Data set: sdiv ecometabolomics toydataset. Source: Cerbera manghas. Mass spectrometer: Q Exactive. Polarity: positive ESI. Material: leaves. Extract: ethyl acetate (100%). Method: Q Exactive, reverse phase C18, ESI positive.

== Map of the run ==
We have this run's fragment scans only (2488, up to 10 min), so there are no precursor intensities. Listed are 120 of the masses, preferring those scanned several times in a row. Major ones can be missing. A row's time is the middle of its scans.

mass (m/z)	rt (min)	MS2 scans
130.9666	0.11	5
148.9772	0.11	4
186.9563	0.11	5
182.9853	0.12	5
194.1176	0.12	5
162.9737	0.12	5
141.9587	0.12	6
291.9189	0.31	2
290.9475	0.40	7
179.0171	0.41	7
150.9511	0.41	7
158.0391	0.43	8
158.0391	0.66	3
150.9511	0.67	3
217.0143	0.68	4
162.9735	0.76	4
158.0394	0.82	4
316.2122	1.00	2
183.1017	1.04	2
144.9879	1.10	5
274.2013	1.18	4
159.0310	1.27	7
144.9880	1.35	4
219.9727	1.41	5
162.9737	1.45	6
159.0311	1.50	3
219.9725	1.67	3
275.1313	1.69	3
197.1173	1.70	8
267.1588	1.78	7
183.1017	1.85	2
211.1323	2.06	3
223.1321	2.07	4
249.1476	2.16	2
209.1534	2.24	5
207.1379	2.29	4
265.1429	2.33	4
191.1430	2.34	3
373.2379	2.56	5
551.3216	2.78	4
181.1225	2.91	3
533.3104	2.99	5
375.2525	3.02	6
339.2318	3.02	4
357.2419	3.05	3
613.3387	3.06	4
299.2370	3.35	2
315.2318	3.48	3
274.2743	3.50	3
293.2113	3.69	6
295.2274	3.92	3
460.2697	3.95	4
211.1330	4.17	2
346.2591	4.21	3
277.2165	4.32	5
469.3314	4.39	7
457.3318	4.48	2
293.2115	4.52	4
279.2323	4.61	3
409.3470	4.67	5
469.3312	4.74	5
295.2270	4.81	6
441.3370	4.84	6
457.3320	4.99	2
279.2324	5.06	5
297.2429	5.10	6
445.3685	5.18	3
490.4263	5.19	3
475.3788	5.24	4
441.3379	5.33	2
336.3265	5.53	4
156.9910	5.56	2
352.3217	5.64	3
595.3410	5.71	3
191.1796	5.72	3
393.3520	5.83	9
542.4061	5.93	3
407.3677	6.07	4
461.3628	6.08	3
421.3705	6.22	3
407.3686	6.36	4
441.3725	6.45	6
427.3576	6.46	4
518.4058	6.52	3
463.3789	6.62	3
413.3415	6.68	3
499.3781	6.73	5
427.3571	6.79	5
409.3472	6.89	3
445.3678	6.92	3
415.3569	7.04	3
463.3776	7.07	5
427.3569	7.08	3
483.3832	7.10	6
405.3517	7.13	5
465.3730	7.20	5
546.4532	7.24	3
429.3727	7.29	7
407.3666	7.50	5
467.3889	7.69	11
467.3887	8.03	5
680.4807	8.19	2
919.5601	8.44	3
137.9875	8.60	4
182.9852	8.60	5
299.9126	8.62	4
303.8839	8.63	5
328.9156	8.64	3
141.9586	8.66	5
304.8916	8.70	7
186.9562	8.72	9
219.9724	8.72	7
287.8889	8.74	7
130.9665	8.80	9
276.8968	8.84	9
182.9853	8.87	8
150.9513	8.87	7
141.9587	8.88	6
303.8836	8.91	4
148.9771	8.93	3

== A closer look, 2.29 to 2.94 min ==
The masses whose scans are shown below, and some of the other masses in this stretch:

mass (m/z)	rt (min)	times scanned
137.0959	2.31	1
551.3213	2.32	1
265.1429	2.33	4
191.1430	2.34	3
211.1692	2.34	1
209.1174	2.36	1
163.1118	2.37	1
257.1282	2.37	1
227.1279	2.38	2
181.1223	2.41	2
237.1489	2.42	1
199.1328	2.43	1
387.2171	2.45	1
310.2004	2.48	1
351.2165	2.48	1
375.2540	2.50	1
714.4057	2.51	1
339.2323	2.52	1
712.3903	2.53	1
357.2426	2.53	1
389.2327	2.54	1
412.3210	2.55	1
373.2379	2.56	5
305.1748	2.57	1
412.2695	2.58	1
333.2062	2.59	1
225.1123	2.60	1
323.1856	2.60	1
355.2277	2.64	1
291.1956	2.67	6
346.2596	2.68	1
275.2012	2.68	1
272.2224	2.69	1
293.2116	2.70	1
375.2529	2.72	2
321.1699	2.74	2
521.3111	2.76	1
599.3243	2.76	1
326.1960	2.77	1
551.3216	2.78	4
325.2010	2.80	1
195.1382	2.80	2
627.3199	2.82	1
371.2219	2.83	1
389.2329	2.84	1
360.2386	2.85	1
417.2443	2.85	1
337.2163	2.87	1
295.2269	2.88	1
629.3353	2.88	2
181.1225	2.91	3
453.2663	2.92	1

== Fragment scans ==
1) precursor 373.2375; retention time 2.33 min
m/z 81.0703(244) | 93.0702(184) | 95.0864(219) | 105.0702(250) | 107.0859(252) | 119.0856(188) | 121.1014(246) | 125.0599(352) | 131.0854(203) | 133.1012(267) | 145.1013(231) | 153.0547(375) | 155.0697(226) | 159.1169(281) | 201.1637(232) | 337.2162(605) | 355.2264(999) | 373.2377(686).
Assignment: The ion is C23H33O4+. (p = 1.00).
Peaks:
  81.0703 = C6H9+
  93.0702 = C7H9+
  95.0864 = C7H11+
  105.0702 = C8H9+
  107.0859 = C8H11+
  119.0856 = C9H11+
  125.0599 = C7H9O2+
  131.0854 = C10H11+
  153.0547 = C8H9O3+
  155.0697 = C8H11O3+
  159.1169 = C12H15+
  201.1637 = C15H21+ (loss of C8H12O4)
  337.2162 = C23H29O2+ (loss of 2 H2O)
  355.2264 = C23H31O3+ (loss of H2O)
  373.2377 = C23H33O4+ precursor

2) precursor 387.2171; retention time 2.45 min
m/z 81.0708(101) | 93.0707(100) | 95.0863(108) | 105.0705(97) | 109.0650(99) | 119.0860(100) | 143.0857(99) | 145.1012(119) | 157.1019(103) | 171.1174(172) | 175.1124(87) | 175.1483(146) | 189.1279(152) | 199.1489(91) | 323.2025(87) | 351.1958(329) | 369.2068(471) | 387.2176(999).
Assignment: C23H31O5+; most likely C23H30O5 as [M+H]+. No structure assigned. (p = 0.82).
Ranked candidates for C23H30O5 [M+H]+:
  CC12CCC3C(CCC45OC4C(=O)CCC35C)C1(O)CCC2C1=CC(=O)OC1: 8%
  Hyrcanogenin, CC12CCC3C(CCC4=CC(O)CCC43C=O)C1(O)CCC2C1=CC(=O)OC1: 4%
  CC12CCC(=O)CC1CCC1C2CCC2(C)C(C3=CC(=O)OC3)C(=O)CC12O: 4%
  something else: 84%
Peaks:
  81.0708 = C6H9+
  93.0707 = C7H9+
  95.0863 = C7H11+
  105.0705 = C8H9+
  109.0650 = C7H9O+
  119.0860 = C9H11+
  143.0857 = C11H11+
  157.1019 = C12H13+
  171.1174 = C13H15+
  175.1124 = C12H15O+
  175.1483 = C13H19+
  189.1279 = C13H17O+ (loss of C10H14O4)
  199.1489 = C15H19+ (loss of C8H12O5)
  323.2025 = C22H27O2+ (loss of CH2O2 + H2O)
  351.1958 = C23H27O3+ (loss of 2 H2O)
  369.2068 = C23H29O4+ (loss of H2O)
  387.2176 = C23H31O5+ precursor

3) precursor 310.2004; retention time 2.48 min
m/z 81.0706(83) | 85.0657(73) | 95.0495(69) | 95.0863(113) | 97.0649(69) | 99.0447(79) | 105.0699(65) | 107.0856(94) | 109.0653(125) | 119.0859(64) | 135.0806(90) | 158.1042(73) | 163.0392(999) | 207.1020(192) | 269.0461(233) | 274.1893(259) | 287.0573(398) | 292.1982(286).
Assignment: Ion formula probably C17H28NO4+. (p = 0.68).
Peaks:
  81.0706 = C6H9+
  85.0657 = C5H9O+
  95.0495 = C6H7O+
  95.0863 = C7H11+
  97.0649 = C6H9O+
  99.0447 = C5H7O2+
  105.0699 = C8H9+
  107.0856 = C8H11+
  109.0653 = C7H9O+
  119.0859 = C9H11+ (loss of C8H17NO4)
  135.0806 = C9H11O+ (loss of C8H17NO3)
  163.0392 = C9H7O3+
  207.1020 = C12H15O3+ (loss of C5H13NO)

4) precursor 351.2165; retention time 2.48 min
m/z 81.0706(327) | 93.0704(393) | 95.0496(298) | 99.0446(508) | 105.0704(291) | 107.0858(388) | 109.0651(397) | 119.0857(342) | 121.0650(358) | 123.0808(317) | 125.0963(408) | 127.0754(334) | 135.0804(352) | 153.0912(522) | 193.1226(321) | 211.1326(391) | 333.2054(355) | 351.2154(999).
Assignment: The ion is C20H31O5+. (p = 0.99).
Peaks:
  81.0706 = C6H9+
  93.0704 = C7H9+
  95.0496 = C6H7O+
  99.0446 = C5H7O2+
  105.0704 = C8H9+
  107.0858 = C8H11+
  109.0651 = C7H9O+
  119.0857 = C9H11+
  121.0650 = C8H9O+
  123.0808 = C8H11O+
  125.0963 = C8H13O+
  127.0754 = C7H11O2+
  135.0804 = C9H11O+
  153.0912 = C9H13O2+ (loss of C11H18O3)
  193.1226 = C12H17O2+ (loss of C8H14O3)
  211.1326 = C12H19O3+ (loss of C8H12O2)
  333.2054 = C20H29O4+ (loss of H2O)
  351.2154 = C20H31O5+ precursor

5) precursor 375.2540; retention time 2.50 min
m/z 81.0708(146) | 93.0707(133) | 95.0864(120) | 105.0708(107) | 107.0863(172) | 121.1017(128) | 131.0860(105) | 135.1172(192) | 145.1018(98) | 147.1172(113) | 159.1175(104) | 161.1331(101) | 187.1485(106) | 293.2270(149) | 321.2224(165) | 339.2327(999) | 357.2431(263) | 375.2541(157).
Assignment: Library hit: Digitoxigenin; C23H34O4; [M+H]+; CC12CCC(O)CC1CCC1C2CCC2(C)C(C3=CC(=O)OC3)CCC12O.
Peaks:
  81.0708 = C6H9+
  93.0707 = C7H9+
  95.0864 = C7H11+
  105.0708 = C8H9+
  107.0863 = C8H11+
  131.0860 = C10H11+
  159.1175 = C12H15+
  161.1331 = C12H17+
  187.1485 = C14H19+ (loss of C9H16O4)
  293.2270 = C22H29+
  321.2224 = C23H29O+ (loss of 3 H2O)
  339.2327 = C23H31O2+ (loss of 2 H2O)
  357.2431 = C23H33O3+ (loss of H2O)
  375.2541 = C23H35O4+ precursor

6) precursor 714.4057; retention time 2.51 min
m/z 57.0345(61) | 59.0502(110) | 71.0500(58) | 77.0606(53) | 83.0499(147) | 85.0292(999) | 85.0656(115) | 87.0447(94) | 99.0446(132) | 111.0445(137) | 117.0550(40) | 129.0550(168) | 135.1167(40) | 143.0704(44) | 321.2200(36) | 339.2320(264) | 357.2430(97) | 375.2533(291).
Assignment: Likely Odorobioside G, COC1C(O)C(OC2CCC3(C)C(CCC4C3CCC3(C)C(C5=CC(=O)OC5)CCC43O)C2)OC(C)C1OC1OC(CO)C(O)C(O)C1O or a close isomer (C36H56O13, [M+NH4]+). (p = 0.86).
Ranked candidates for C36H56O13 [M+NH4]+:
  Odorobioside G, COC1C(O)C(OC2CCC3(C)C(CCC4C3CCC3(C)C(C5=CC(=O)OC5)CCC43O)C2)OC(C)C1OC1OC(CO)C(O)C(O)C1O: 12%
  COC1C(O)C(COC2C(O)OC(C)C(O)C2O)OC(OC2CCC3(C)C(CCC4C3CCC3(C)C(C5=CC(=O)OC5)CCC43O)C2)C1O: 4%
  COC1C(O)C(C)OC(OCC2OC(OC3CCC4(C)C(CCC5C4CCC4(C)C(C6=CC(=O)OC6)CCC54O)C3)C(O)C(O)C2O)C1O: 3%
  Neoodorobioside, COC1C(O)C(C)OC(OC2CCC3(C)C(CCC4C3CCC3(C)C(C5=CC(=O)OC5)CCC43O)C2)C1OC1OC(CO)C(O)C(O)C1O: 3%
  something else: 78%
Peaks:
  57.0345 = C3H5O+
  59.0502 = C3H7O+
  71.0500 = C4H7O+
  77.0606 = C3H9O2+
  83.0499 = C5H7O+
  85.0292 = C4H5O2+
  85.0656 = C5H9O+
  87.0447 = C4H7O2+
  99.0446 = C5H7O2+
  111.0445 = C6H7O2+
  117.0550 = C5H9O3+
  129.0550 = C6H9O3+
  143.0704 = C7H11O3+
  339.2320 = C23H31O2+
  357.2430 = C23H33O3+
  375.2533 = C23H35O4+

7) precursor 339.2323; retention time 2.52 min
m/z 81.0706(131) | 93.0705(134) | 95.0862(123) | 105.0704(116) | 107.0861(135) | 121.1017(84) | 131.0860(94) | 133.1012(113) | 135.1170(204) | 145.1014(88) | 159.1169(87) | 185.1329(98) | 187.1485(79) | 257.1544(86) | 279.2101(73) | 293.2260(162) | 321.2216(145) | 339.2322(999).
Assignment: Elutes with scan 5, and the two masses fit one molecule, C23H34O4, as [M+H]+ there and [M+H-2H2O]+ here. So this ion is probably C23H31O2+.
Peaks:
  81.0706 = C6H9+
  93.0705 = C7H9+
  95.0862 = C7H11+
  105.0704 = C8H9+
  107.0861 = C8H11+
  131.0860 = C10H11+
  159.1169 = C12H15+ (loss of C11H16O2)
  185.1329 = C14H17+ (loss of C9H14O2)
  187.1485 = C14H19+ (loss of C9H12O2)
  257.1544 = C17H21O2+ (loss of C6H10)
  279.2101 = C21H27+ (loss of C2H4O2)
  293.2260 = C22H29+ (loss of CH2O2)
  321.2216 = C23H29O+ (loss of H2O)
  339.2322 = C23H31O2+ precursor

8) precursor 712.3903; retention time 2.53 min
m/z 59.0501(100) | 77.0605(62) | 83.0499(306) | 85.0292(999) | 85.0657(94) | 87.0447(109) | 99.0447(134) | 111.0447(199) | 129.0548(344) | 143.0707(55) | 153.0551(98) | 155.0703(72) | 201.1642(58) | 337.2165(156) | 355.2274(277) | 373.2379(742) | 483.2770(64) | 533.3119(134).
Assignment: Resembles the [M+NH4]+ spectrum of Boivinide A (COC1C(O)C(OC2CCC3(C=O)C(CCC4C3CCC3(C)C(C5=CC(=O)OC5)CCC43O)C2)OC(C)C1OC1OC(CO)C(O)C(O)C1O, m/z 728.3852); the precursor differs by -O. (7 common, 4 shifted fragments) That gives C36H54O13 ([M+NH4]+). The formula is firmer than the structure.
Peaks:
  83.0499 = C5H7O+
  85.0292 = C4H5O2+
  99.0447 = C5H7O2+
  111.0447 = C6H7O2+
  129.0548 = C6H9O3+
  337.2165 = C23H29O2+
  355.2274 = C23H31O3+
  373.2379 = C23H33O4+

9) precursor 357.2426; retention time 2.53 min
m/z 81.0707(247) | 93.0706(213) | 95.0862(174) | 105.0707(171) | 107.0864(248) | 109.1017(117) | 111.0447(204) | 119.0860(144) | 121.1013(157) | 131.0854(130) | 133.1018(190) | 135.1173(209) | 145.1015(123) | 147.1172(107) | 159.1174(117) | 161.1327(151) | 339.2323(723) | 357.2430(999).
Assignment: Elutes with scan 5, and the two masses fit one molecule, C23H34O4, as [M+H]+ there and [M+H-H2O]+ here. That would make the ion C23H33O3+.
Peaks:
  81.0707 = C6H9+
  93.0706 = C7H9+
  95.0862 = C7H11+
  105.0707 = C8H9+
  107.0864 = C8H11+
  109.1017 = C8H13+
  111.0447 = C6H7O2+
  119.0860 = C9H11+
  131.0854 = C10H11+
  159.1174 = C12H15+ (loss of C11H18O3)
  161.1327 = C12H17+ (loss of C11H16O3)
  339.2323 = C23H31O2+ (loss of H2O)
  357.2430 = C23H33O3+ precursor

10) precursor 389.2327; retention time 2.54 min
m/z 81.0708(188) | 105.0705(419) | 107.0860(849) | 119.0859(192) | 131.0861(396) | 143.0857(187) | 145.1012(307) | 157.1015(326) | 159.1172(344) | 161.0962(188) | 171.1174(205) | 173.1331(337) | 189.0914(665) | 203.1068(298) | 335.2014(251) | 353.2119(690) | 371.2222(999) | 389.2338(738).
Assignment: C23H33O5+; most likely C23H32O5 as [M+H]+. No structure assigned. (p = 0.73). Class: Steroids and steroid derivatives.
Peaks:
  81.0708 = C6H9+
  105.0705 = C8H9+
  107.0860 = C8H11+
  119.0859 = C9H11+
  131.0861 = C10H11+
  143.0857 = C11H11+
  157.1015 = C12H13+
  159.1172 = C12H15+
  161.0962 = C11H13O+
  171.1174 = C13H15+
  173.1331 = C13H17+
  189.0914 = C12H13O2+
  203.1068 = C13H15O2+ (loss of C10H18O3)
  335.2014 = C23H27O2+ (loss of 3 H2O)
  353.2119 = C23H29O3+ (loss of 2 H2O)
  371.2222 = C23H31O4+ (loss of H2O)
  389.2338 = C23H33O5+ precursor

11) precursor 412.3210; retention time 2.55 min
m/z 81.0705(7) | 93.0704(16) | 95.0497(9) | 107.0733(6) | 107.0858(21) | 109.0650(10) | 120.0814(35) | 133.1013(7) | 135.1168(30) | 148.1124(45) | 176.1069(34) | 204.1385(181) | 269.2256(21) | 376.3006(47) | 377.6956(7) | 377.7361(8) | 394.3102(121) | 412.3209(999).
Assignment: The ion is C27H42NO2+. (p = 0.99).
Peaks:
  81.0705 = C6H9+
  93.0704 = C7H9+
  95.0497 = C6H7O+
  107.0858 = C8H11+
  109.0650 = C7H9O+
  120.0814 = C8H10N+
  148.1124 = C10H14N+
  176.1069 = C11H14NO+
  204.1385 = C13H18NO+
  269.2256 = C20H29+ (loss of C7H13NO2)
  376.3006 = C27H38N+ (loss of 2 H2O)
  394.3102 = C27H40NO+ (loss of H2O)
  412.3209 = C27H42NO2+ precursor

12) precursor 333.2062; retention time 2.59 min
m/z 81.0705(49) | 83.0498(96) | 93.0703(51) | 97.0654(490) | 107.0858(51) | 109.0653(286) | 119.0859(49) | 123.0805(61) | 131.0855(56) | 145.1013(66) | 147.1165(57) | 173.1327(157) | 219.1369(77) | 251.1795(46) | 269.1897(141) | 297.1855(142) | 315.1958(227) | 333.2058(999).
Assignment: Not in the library, but it fragments like Algestone (CC(=O)C1(O)C(O)CC2C3CC=C4CC(=O)CCC4(C)C3CCC21C) offset by -14.0157 = -CH2. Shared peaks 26, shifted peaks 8. Formula C20H28O4, [M+H]+. Probably one CH2 fewer (demethylated form or lower homolog); the site is not known. The formula is firmer than the structure.
Peaks:
  81.0705 = C6H9+
  83.0498 = C5H7O+
  93.0703 = C7H9+
  97.0654 = C6H9O+
  107.0858 = C8H11+
  109.0653 = C7H9O+
  119.0859 = C9H11+
  123.0805 = C8H11O+
  131.0855 = C10H11+
  173.1327 = C13H17+ (loss of C7H12O4)
  251.1795 = C19H23+
  269.1897 = C19H25O+ (loss of CH2O2 + H2O)
  297.1855 = C20H25O2+ (loss of 2 H2O)
  315.1958 = C20H27O3+ (loss of H2O)
  333.2058 = C20H29O4+ precursor

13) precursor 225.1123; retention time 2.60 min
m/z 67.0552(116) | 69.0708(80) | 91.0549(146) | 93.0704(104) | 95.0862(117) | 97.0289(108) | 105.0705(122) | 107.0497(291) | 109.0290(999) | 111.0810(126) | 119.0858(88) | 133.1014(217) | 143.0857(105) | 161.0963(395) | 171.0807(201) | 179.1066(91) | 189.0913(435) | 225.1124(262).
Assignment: C12H17O4+; most likely C12H16O4 as [M+H]+. No structure assigned. (p = 0.88).
Ranked candidates for C12H16O4 [M+H]+:
  7-(2,5-dioxocyclopent-3-en-1-yl)heptanoic acid, O=C(O)CCCCCCC1C(=O)C=CC1=O: 20%
  something else: 80%
Peaks:
  67.0552 = C5H7+ (loss of C7H10O4)
  69.0708 = C5H9+ (loss of C7H8O4)
  91.0549 = C7H7+ (loss of C5H10O4)
  93.0704 = C7H9+ (loss of C5H8O4)
  95.0862 = C7H11+ (loss of C5H6O4)
  97.0289 = C5H5O2+ (loss of C7H12O2)
  105.0705 = C8H9+ (loss of C4H8O4)
  107.0497 = C7H7O+ (loss of C5H10O3)
  109.0290 = C6H5O2+ (loss of C6H12O2)
  111.0810 = C7H11O+ (loss of C5H6O3)
  119.0858 = C9H11+ (loss of C3H6O4)
  143.0857 = C11H11+
  161.0963 = C11H13O+ (loss of CH2O2 + H2O)
  171.0807 = C12H11O+ (loss of 3 H2O)
  179.1066 = C11H15O2+ (loss of CH2O2)
  189.0913 = C12H13O2+ (loss of 2 H2O)
  225.1124 = C12H17O4+ precursor

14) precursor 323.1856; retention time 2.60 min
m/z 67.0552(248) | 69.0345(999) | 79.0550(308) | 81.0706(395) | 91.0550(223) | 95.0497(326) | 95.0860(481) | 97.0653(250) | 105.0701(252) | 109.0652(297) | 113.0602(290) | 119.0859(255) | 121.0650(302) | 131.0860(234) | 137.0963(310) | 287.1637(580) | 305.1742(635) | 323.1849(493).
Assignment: The ion is C18H27O5+. (p = 0.99).
Peaks:
  67.0552 = C5H7+
  69.0345 = C4H5O+
  79.0550 = C6H7+
  81.0706 = C6H9+
  91.0550 = C7H7+
  95.0497 = C6H7O+
  95.0860 = C7H11+
  97.0653 = C6H9O+
  105.0701 = C8H9+
  109.0652 = C7H9O+
  113.0602 = C6H9O2+
  119.0859 = C9H11+
  121.0650 = C8H9O+
  131.0860 = C10H11+ (loss of C8H16O5)
  137.0963 = C9H13O+ (loss of C9H14O4)
  287.1637 = C18H23O3+ (loss of 2 H2O)
  305.1742 = C18H25O4+ (loss of H2O)
  323.1849 = C18H27O5+ precursor

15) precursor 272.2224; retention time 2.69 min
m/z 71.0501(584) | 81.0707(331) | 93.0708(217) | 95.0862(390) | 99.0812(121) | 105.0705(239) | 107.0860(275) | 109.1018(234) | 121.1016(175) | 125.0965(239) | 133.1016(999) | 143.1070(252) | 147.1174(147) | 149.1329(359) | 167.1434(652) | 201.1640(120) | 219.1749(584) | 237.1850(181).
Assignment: The ion is C15H30NO3+. (p = 0.99).
Peaks:
  71.0501 = C4H7O+
  81.0707 = C6H9+ (loss of C9H21NO3)
  93.0708 = C7H9+
  95.0862 = C7H11+ (loss of C8H19NO3)
  99.0812 = C6H11O+ (loss of C9H19NO2)
  105.0705 = C8H9+
  107.0860 = C8H11+
  109.1018 = C8H13+ (loss of C7H17NO3)
  125.0965 = C8H13O+ (loss of C7H17NO2)
  143.1070 = C8H15O2+ (loss of C7H15NO)
  149.1329 = C11H17+
  167.1434 = C11H19O+ (loss of C4H11NO2)
  201.1640 = C15H21+
  219.1749 = C15H23O+ (loss of 2 H2O + NH3)
  237.1850 = C15H25O2+ (loss of H2O + NH3)

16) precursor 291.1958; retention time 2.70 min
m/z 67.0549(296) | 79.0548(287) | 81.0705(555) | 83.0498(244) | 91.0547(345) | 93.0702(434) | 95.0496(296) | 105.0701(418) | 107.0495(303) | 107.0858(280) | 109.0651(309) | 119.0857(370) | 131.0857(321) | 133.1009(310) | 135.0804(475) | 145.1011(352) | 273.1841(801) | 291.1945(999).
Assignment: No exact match. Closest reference: FA 18:3;O2 ([M+H-H2O]+ 293.2111), shifted by -2.0157 (-H2). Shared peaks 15, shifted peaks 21. That gives C18H27O3+. The formula is firmer than the structure.
Peaks:
  67.0549 = C5H7+
  79.0548 = C6H7+
  81.0705 = C6H9+
  83.0498 = C5H7O+
  91.0547 = C7H7+
  93.0702 = C7H9+ (loss of C11H18O3)
  95.0496 = C6H7O+ (loss of C12H20O2)
  105.0701 = C8H9+ (loss of C10H18O3)
  107.0495 = C7H7O+ (loss of C11H20O2)
  107.0858 = C8H11+ (loss of C10H16O3)
  109.0651 = C7H9O+ (loss of C11H18O2)
  119.0857 = C9H11+ (loss of C9H16O3)
  131.0857 = C10H11+ (loss of C8H16O3)
  135.0804 = C9H11O+ (loss of C9H16O2)
  273.1841 = C18H25O2+ (loss of H2O)
  291.1945 = C18H27O3+ precursor

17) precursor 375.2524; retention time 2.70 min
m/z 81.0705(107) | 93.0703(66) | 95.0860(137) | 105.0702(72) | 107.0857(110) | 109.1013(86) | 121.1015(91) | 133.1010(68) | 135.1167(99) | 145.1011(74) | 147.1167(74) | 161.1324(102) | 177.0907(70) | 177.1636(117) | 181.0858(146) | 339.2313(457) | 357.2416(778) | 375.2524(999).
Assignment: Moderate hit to Digitoxigenin, CC12CCC(O)CC1CCC1C2CCC2(C)C(C3=CC(=O)OC3)CCC12O; C23H34O4 as [M+H]+. The formula is firmer than the structure. (Lipids and lipid-like molecules > Steroids and steroid derivatives).
Peaks:
  81.0705 = C6H9+
  93.0703 = C7H9+
  95.0860 = C7H11+
  105.0702 = C8H9+
  107.0857 = C8H11+
  109.1013 = C8H13+
  161.1324 = C12H17+
  177.0907 = C11H13O2+ (loss of C12H22O2)
  339.2313 = C23H31O2+ (loss of 2 H2O)
  357.2416 = C23H33O3+ (loss of H2O)
  375.2524 = C23H35O4+ precursor

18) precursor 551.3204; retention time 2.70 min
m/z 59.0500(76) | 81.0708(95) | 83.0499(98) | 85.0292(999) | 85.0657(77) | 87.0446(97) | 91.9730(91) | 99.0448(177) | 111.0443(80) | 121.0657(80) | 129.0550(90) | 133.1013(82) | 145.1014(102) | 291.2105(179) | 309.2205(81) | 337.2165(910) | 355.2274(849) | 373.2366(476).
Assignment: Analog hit: Desglucouzarin | CC12CCC(OC3OC(CO)C(O)C(O)C3O)CC1CCC1C2CCC2(C)C(C3=CC(=O)OC3)CCC12O | [M+H]+ | delta +14.0157 | +CH2. (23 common, 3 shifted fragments) Ion C30H47O9+, neutral C30H46O9. The formula is firmer than the structure.
Peaks:
  81.0708 = C6H9+
  83.0499 = C5H7O+
  85.0292 = C4H5O2+
  85.0657 = C5H9O+
  87.0446 = C4H7O2+
  99.0448 = C5H7O2+
  111.0443 = C6H7O2+
  129.0550 = C6H9O3+
  291.2105 = C22H27+
  309.2205 = C22H29O+
  355.2274 = C23H31O3+ (loss of C7H16O6)
  373.2366 = C23H33O4+ (loss of C7H14O5)

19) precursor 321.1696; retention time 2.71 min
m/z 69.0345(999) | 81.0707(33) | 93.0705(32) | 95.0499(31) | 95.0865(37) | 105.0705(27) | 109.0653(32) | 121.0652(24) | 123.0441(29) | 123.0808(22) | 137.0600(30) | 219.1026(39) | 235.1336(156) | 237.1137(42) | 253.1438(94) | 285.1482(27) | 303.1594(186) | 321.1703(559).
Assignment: C18H25O5+; most likely C18H24O5 as [M+H]+. No structure assigned. (p = 0.75).
Peaks:
  69.0345 = C4H5O+
  235.1336 = C14H19O3+ (loss of C4H6O2)
  237.1137 = C13H17O4+ (loss of C5H8O)
  253.1438 = C14H21O4+ (loss of C4H4O)
  303.1594 = C18H23O4+ (loss of H2O)
  321.1703 = C18H25O5+ precursor

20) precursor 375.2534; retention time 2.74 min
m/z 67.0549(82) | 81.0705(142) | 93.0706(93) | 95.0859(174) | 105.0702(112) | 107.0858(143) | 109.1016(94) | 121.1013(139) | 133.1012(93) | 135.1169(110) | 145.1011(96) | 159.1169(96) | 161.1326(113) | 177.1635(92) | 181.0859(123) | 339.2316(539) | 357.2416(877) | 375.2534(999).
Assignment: [M+H]+ of C23H34O4. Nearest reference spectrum Digitoxigenin, CC12CCC(O)CC1CCC1C2CCC2(C)C(C3=CC(=O)OC3)CCC12O; the fit is partial, so an isomer is as likely.
Peaks:
  67.0549 = C5H7+
  81.0705 = C6H9+
  93.0706 = C7H9+
  95.0859 = C7H11+
  105.0702 = C8H9+
  107.0858 = C8H11+
  109.1016 = C8H13+
  159.1169 = C12H15+
  161.1326 = C12H17+
  339.2316 = C23H31O2+ (loss of 2 H2O)
  357.2416 = C23H33O3+ (loss of H2O)
  375.2534 = C23H35O4+ precursor

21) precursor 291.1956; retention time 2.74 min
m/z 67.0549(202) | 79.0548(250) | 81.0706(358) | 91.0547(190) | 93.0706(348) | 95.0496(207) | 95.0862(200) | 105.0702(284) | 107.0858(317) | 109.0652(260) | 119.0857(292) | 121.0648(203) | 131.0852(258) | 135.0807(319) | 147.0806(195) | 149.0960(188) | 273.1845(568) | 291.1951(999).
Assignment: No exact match. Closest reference: FA 18:2;O3 ([M+H-2H2O]+ 293.2111), shifted by -2.0157 (-H2). (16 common, 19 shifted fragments) That gives C18H27O3+. Treat the relationship as a lead only.
Peaks:
  67.0549 = C5H7+
  79.0548 = C6H7+
  81.0706 = C6H9+
  91.0547 = C7H7+
  93.0706 = C7H9+ (loss of C11H18O3)
  95.0496 = C6H7O+ (loss of C12H20O2)
  95.0862 = C7H11+ (loss of C11H16O3)
  105.0702 = C8H9+ (loss of C10H18O3)
  107.0858 = C8H11+ (loss of C10H16O3)
  109.0652 = C7H9O+ (loss of C11H18O2)
  119.0857 = C9H11+ (loss of C9H16O3)
  121.0648 = C8H9O+ (loss of C10H18O2)
  131.0852 = C10H11+ (loss of C8H16O3)
  135.0807 = C9H11O+ (loss of C9H16O2)
  147.0806 = C10H11O+ (loss of C8H16O2)
  149.0960 = C10H13O+ (loss of C8H14O2)
  273.1845 = C18H25O2+ (loss of H2O)
  291.1951 = C18H27O3+ precursor

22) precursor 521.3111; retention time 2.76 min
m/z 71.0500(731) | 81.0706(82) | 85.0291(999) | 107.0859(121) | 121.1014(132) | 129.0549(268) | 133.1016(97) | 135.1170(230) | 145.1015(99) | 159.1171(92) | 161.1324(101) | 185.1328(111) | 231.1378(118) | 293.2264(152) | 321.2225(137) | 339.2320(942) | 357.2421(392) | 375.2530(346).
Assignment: Formula C29H44O8, ion [M+H]+. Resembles Card-20(22)-enolide, 3-[(6-deoxy-alpha-L-mannopyranosyl)oxy]-14-hydroxy-, (3beta,9xi)- (CC1OC(OC2CCC3(C)C(CCC4C3CCC3(C)C(C5=CC(=O)OC5)CCC43O)C2)C(O)C(O)C1O) but not peak for peak; possibly an isomer.
Peaks:
  81.0706 = C6H9+
  85.0291 = C4H5O2+
  107.0859 = C8H11+
  129.0549 = C6H9O3+
  159.1171 = C12H15+
  161.1324 = C12H17+
  185.1328 = C14H17+
  231.1378 = C15H19O2+
  293.2264 = C22H29+
  339.2320 = C23H31O2+ (loss of C6H14O6)
  357.2421 = C23H33O3+ (loss of C6H12O5)
  375.2530 = C23H35O4+ (loss of C6H10O4)

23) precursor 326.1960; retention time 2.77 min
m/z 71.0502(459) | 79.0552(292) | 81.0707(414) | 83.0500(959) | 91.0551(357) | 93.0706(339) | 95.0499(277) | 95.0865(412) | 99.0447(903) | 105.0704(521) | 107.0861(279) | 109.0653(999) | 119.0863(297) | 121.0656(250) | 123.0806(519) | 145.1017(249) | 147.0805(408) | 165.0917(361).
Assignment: The ion is C17H28NO5+. (p = 0.99).
Peaks:
  71.0502 = C4H7O+
  79.0552 = C6H7+
  81.0707 = C6H9+
  83.0500 = C5H7O+
  91.0551 = C7H7+
  93.0706 = C7H9+
  95.0499 = C6H7O+
  95.0865 = C7H11+
  99.0447 = C5H7O2+
  105.0704 = C8H9+
  107.0861 = C8H11+
  109.0653 = C7H9O+
  119.0863 = C9H11+
  121.0656 = C8H9O+
  123.0806 = C8H11O+
  147.0805 = C10H11O+ (loss of C7H17NO4)
  165.0917 = C10H13O2+ (loss of C7H15NO3)

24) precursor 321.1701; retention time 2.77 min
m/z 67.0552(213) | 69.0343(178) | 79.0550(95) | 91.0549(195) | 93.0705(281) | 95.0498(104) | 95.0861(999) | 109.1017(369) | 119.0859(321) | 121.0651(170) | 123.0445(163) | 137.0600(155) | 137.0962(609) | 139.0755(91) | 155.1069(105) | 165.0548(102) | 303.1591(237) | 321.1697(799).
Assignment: C18H25O5+; most likely C18H24O5 as [M+H]+. No structure assigned. (p = 0.79).
Peaks:
  67.0552 = C5H7+
  69.0343 = C4H5O+
  79.0550 = C6H7+
  91.0549 = C7H7+
  93.0705 = C7H9+
  95.0498 = C6H7O+
  95.0861 = C7H11+
  109.1017 = C8H13+
  119.0859 = C9H11+
  121.0651 = C8H9O+
  123.0445 = C7H7O2+ (loss of C11H18O3)
  137.0600 = C8H9O2+ (loss of C10H16O3)
  137.0962 = C9H13O+ (loss of C9H12O4)
  139.0755 = C8H11O2+ (loss of C10H14O3)
  155.1069 = C9H15O2+ (loss of C9H10O3)
  165.0548 = C9H9O3+ (loss of C9H16O2)
  303.1591 = C18H23O4+ (loss of H2O)
  321.1697 = C18H25O5+ precursor

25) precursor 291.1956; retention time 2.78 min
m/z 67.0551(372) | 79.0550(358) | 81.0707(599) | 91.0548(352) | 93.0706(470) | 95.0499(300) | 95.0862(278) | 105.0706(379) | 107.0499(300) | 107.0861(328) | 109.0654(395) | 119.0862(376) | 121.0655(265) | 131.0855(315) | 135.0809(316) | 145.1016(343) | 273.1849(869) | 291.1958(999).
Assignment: The ion is C18H27O3+. (p = 1.00).
Peaks:
  67.0551 = C5H7+
  79.0550 = C6H7+
  81.0707 = C6H9+
  91.0548 = C7H7+
  93.0706 = C7H9+ (loss of C11H18O3)
  95.0499 = C6H7O+ (loss of C12H20O2)
  95.0862 = C7H11+ (loss of C11H16O3)
  105.0706 = C8H9+ (loss of C10H18O3)
  107.0499 = C7H7O+ (loss of C11H20O2)
  107.0861 = C8H11+ (loss of C10H16O3)
  109.0654 = C7H9O+ (loss of C11H18O2)
  119.0862 = C9H11+ (loss of C9H16O3)
  121.0655 = C8H9O+ (loss of C10H18O2)
  131.0855 = C10H11+ (loss of C8H16O3)
  135.0809 = C9H11O+ (loss of C9H16O2)
  273.1849 = C18H25O2+ (loss of H2O)
  291.1958 = C18H27O3+ precursor

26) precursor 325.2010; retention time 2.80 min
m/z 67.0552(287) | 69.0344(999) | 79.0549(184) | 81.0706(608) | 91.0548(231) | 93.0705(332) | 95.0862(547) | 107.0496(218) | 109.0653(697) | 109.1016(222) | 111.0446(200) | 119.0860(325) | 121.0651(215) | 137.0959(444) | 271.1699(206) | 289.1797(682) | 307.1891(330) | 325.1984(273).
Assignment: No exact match. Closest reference: FA 18:2;O3 ([M+H-H2O]+ 311.2217), shifted by +13.9793 (+O -H2). 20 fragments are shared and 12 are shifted. Ion formula C18H29O5+. The formula is firmer than the structure.
Peaks:
  67.0552 = C5H7+
  69.0344 = C4H5O+
  79.0549 = C6H7+
  81.0706 = C6H9+
  91.0548 = C7H7+
  93.0705 = C7H9+
  95.0862 = C7H11+
  107.0496 = C7H7O+
  109.0653 = C7H9O+
  109.1016 = C8H13+
  111.0446 = C6H7O2+
  119.0860 = C9H11+
  121.0651 = C8H9O+
  137.0959 = C9H13O+ (loss of C9H16O4)
  271.1699 = C18H23O2+ (loss of 3 H2O)
  289.1797 = C18H25O3+ (loss of 2 H2O)
  325.1984 = C18H29O5+ precursor

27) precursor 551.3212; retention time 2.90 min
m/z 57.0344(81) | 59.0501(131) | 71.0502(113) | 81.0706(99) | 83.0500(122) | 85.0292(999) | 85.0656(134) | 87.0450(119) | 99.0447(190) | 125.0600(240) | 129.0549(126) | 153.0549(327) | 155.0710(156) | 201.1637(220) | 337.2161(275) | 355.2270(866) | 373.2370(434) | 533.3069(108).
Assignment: Tentatively COC1C(O)C(C)OC(OC2CCC3(CO)C(CCC4C3CCC3(C)C(C5=CC(=O)OC5)CCC43O)C2)C1O or a related isomer (C30H46O9, [M+H]+). (p = 0.50). Class: Steroids and steroid derivatives.
Peaks:
  57.0344 = C3H5O+
  59.0501 = C3H7O+
  71.0502 = C4H7O+
  81.0706 = C6H9+
  83.0500 = C5H7O+
  85.0292 = C4H5O2+
  85.0656 = C5H9O+
  87.0450 = C4H7O2+
  99.0447 = C5H7O2+
  125.0600 = C7H9O2+
  129.0549 = C6H9O3+
  153.0549 = C8H9O3+
  155.0710 = C8H11O3+
  201.1637 = C15H21+
  355.2270 = C23H31O3+ (loss of C7H16O6)
  373.2370 = C23H33O4+ (loss of C7H14O5)

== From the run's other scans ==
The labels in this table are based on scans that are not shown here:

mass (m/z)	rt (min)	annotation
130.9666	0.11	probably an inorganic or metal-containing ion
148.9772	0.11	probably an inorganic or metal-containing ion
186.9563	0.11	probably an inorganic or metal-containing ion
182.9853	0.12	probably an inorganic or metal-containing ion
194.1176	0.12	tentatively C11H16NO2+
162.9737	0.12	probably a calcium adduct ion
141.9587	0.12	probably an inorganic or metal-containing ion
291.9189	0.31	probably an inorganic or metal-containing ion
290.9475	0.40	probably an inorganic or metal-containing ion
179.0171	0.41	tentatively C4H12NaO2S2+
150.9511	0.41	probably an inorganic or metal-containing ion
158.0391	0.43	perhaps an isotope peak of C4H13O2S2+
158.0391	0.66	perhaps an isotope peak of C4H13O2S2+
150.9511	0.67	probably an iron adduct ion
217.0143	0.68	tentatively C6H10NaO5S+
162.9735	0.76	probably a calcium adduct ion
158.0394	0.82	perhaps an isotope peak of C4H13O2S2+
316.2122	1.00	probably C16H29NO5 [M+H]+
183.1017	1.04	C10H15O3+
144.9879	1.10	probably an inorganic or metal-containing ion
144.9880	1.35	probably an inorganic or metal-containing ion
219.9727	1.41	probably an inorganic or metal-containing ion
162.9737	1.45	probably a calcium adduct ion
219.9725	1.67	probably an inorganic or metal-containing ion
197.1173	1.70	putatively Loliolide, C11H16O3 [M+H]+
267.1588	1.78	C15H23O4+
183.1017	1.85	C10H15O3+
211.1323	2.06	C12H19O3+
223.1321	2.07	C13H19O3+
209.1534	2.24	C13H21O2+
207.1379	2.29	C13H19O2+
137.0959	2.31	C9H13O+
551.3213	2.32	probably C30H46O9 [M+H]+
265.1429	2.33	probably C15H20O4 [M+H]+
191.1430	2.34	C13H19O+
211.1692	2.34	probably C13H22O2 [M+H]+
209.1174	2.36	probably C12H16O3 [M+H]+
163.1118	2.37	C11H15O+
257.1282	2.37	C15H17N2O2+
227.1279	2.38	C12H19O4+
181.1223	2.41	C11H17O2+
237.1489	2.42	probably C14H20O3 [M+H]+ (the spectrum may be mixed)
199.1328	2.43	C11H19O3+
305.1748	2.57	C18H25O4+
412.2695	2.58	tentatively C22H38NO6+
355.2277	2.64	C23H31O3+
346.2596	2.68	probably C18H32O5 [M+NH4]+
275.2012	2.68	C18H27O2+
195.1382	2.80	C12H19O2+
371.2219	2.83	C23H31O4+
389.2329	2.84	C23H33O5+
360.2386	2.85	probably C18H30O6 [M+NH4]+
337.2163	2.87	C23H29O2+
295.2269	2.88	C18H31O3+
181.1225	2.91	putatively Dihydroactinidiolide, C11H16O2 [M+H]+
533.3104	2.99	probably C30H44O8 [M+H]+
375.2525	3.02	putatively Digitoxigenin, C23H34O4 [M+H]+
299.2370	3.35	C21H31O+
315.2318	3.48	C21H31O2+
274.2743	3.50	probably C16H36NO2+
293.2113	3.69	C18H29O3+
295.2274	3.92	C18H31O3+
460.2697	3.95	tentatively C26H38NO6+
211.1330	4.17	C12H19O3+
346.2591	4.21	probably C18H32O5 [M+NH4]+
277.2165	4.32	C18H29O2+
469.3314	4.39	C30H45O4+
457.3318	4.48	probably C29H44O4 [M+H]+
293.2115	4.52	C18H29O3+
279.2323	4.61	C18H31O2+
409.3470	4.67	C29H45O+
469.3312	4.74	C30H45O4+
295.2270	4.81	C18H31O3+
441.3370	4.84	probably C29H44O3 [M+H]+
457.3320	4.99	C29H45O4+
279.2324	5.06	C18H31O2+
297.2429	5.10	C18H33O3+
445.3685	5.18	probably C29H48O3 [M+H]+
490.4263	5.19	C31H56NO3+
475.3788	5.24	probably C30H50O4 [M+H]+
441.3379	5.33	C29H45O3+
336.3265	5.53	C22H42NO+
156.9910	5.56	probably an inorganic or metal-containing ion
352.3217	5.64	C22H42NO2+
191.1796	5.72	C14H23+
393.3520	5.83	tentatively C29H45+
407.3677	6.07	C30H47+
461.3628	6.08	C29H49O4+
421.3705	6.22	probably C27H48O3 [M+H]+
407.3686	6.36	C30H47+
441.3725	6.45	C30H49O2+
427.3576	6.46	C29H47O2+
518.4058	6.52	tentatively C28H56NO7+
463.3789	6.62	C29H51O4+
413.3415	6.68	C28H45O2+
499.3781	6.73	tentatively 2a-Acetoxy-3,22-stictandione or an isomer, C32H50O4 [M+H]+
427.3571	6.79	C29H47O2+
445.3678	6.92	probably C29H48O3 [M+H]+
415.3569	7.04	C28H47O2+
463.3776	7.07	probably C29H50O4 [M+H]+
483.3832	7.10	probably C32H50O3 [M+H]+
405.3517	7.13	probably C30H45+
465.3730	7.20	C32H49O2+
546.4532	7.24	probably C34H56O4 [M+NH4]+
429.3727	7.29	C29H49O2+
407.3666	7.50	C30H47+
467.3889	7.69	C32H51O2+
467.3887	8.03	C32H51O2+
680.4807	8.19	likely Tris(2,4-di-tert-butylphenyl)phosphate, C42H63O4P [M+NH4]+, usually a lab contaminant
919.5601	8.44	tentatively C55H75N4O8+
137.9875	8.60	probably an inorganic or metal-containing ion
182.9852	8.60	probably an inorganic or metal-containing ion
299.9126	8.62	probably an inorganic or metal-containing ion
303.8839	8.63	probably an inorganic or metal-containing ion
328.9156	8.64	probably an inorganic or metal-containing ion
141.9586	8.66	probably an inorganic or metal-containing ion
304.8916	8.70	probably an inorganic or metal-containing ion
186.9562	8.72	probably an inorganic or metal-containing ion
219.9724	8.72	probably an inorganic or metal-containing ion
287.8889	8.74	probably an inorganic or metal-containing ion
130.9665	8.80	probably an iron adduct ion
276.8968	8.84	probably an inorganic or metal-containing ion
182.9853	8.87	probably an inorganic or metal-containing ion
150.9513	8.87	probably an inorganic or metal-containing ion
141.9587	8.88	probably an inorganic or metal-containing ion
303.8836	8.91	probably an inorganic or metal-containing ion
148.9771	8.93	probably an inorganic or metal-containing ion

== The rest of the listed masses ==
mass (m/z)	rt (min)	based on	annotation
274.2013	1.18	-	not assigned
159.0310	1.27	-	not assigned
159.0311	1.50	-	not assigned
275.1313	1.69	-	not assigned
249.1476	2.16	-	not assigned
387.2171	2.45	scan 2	probably C23H30O5 [M+H]+
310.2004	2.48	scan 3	tentatively C17H28NO4+
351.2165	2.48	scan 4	C20H31O5+
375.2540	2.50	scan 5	putatively Digitoxigenin, C23H34O4 [M+H]+
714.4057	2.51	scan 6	likely Odorobioside G or an isomer, C36H56O13 [M+NH4]+
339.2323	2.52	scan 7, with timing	probably [M+H-2H2O]+ of the molecule that gives 375.2540 (putatively Digitoxigenin)
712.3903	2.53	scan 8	probably C36H54O13 [M+NH4]+
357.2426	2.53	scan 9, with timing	probably [M+H-H2O]+ of the molecule that gives 375.2540 (putatively Digitoxigenin)
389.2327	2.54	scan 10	probably C23H32O5 [M+H]+
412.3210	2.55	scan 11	C27H42NO2+
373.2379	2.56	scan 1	C23H33O4+
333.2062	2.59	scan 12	probably C20H28O4 [M+H]+
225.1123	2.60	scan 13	probably C12H16O4 [M+H]+
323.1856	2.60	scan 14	C18H27O5+
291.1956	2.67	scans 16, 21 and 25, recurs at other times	C18H27O3+ (perhaps background, or a peak's tail)
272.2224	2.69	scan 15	C15H30NO3+
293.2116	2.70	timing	probably [M+H-2H2O]+ of the molecule that gives 346.2596 (C18H32O5)
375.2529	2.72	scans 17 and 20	tentatively Digitoxigenin or an isomer, C23H34O4 [M+H]+
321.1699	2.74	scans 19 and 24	probably C18H24O5 [M+H]+
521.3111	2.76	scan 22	tentatively Card-20(22)-enolide, 3-[(6-deoxy-alpha-L-mannopyranosyl)oxy]-14-hydroxy-, (3beta,9xi)- or an isomer, C29H44O8 [M+H]+
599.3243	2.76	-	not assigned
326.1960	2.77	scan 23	C17H28NO5+
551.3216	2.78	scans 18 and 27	tentatively COC1C(O)C(C)OC(OC2CCC3(CO)C(CCC4C3CCC3(C)C(C5=CC(=O)OC5)CCC43O)C2)C1O or an isomer, C30H46O9 [M+H]+
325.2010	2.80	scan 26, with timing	probably [M+H-H2O]+ of the molecule that gives 360.2386 (C18H30O6)
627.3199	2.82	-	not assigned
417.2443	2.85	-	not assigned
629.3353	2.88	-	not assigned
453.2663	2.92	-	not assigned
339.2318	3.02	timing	probably [M+H-2H2O]+ of the molecule that gives 375.2525 (putatively Digitoxigenin)
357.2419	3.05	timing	probably [M+H-H2O]+ of the molecule that gives 375.2525 (putatively Digitoxigenin)
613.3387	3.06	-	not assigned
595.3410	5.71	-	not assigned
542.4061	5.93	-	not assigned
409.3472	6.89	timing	probably [M+H-2H2O]+ of the molecule that gives 445.3678 (C29H48O3)
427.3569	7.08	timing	probably [M+H-2H2O]+ of the molecule that gives 463.3776 (C29H50O4)

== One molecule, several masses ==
- At 2.50 min, 3 masses probably come from one molecule, putatively Digitoxigenin (C23H34O4): 375.2540 [M+H]+, 357.2426 [M+H-H2O]+ and 339.2323 [M+H-2H2O]+.
- At 2.68 min, 2 masses probably come from one molecule, C18H32O5: 346.2596 [M+NH4]+ and 293.2116 [M+H-2H2O]+.
- At 2.85 min, 2 masses probably come from one molecule, C18H30O6: 360.2386 [M+NH4]+ and 325.2010 [M+H-H2O]+.
- At 3.02 min, 3 masses probably come from one molecule, putatively Digitoxigenin (C23H34O4): 375.2525 [M+H]+, 357.2419 [M+H-H2O]+ and 339.2318 [M+H-2H2O]+.
- At 6.92 min, 2 masses probably come from one molecule, C29H48O3: 445.3678 [M+H]+ and 409.3472 [M+H-2H2O]+.
- At 7.07 min, 2 masses probably come from one molecule, C29H50O4: 463.3776 [M+H]+ and 427.3569 [M+H-2H2O]+.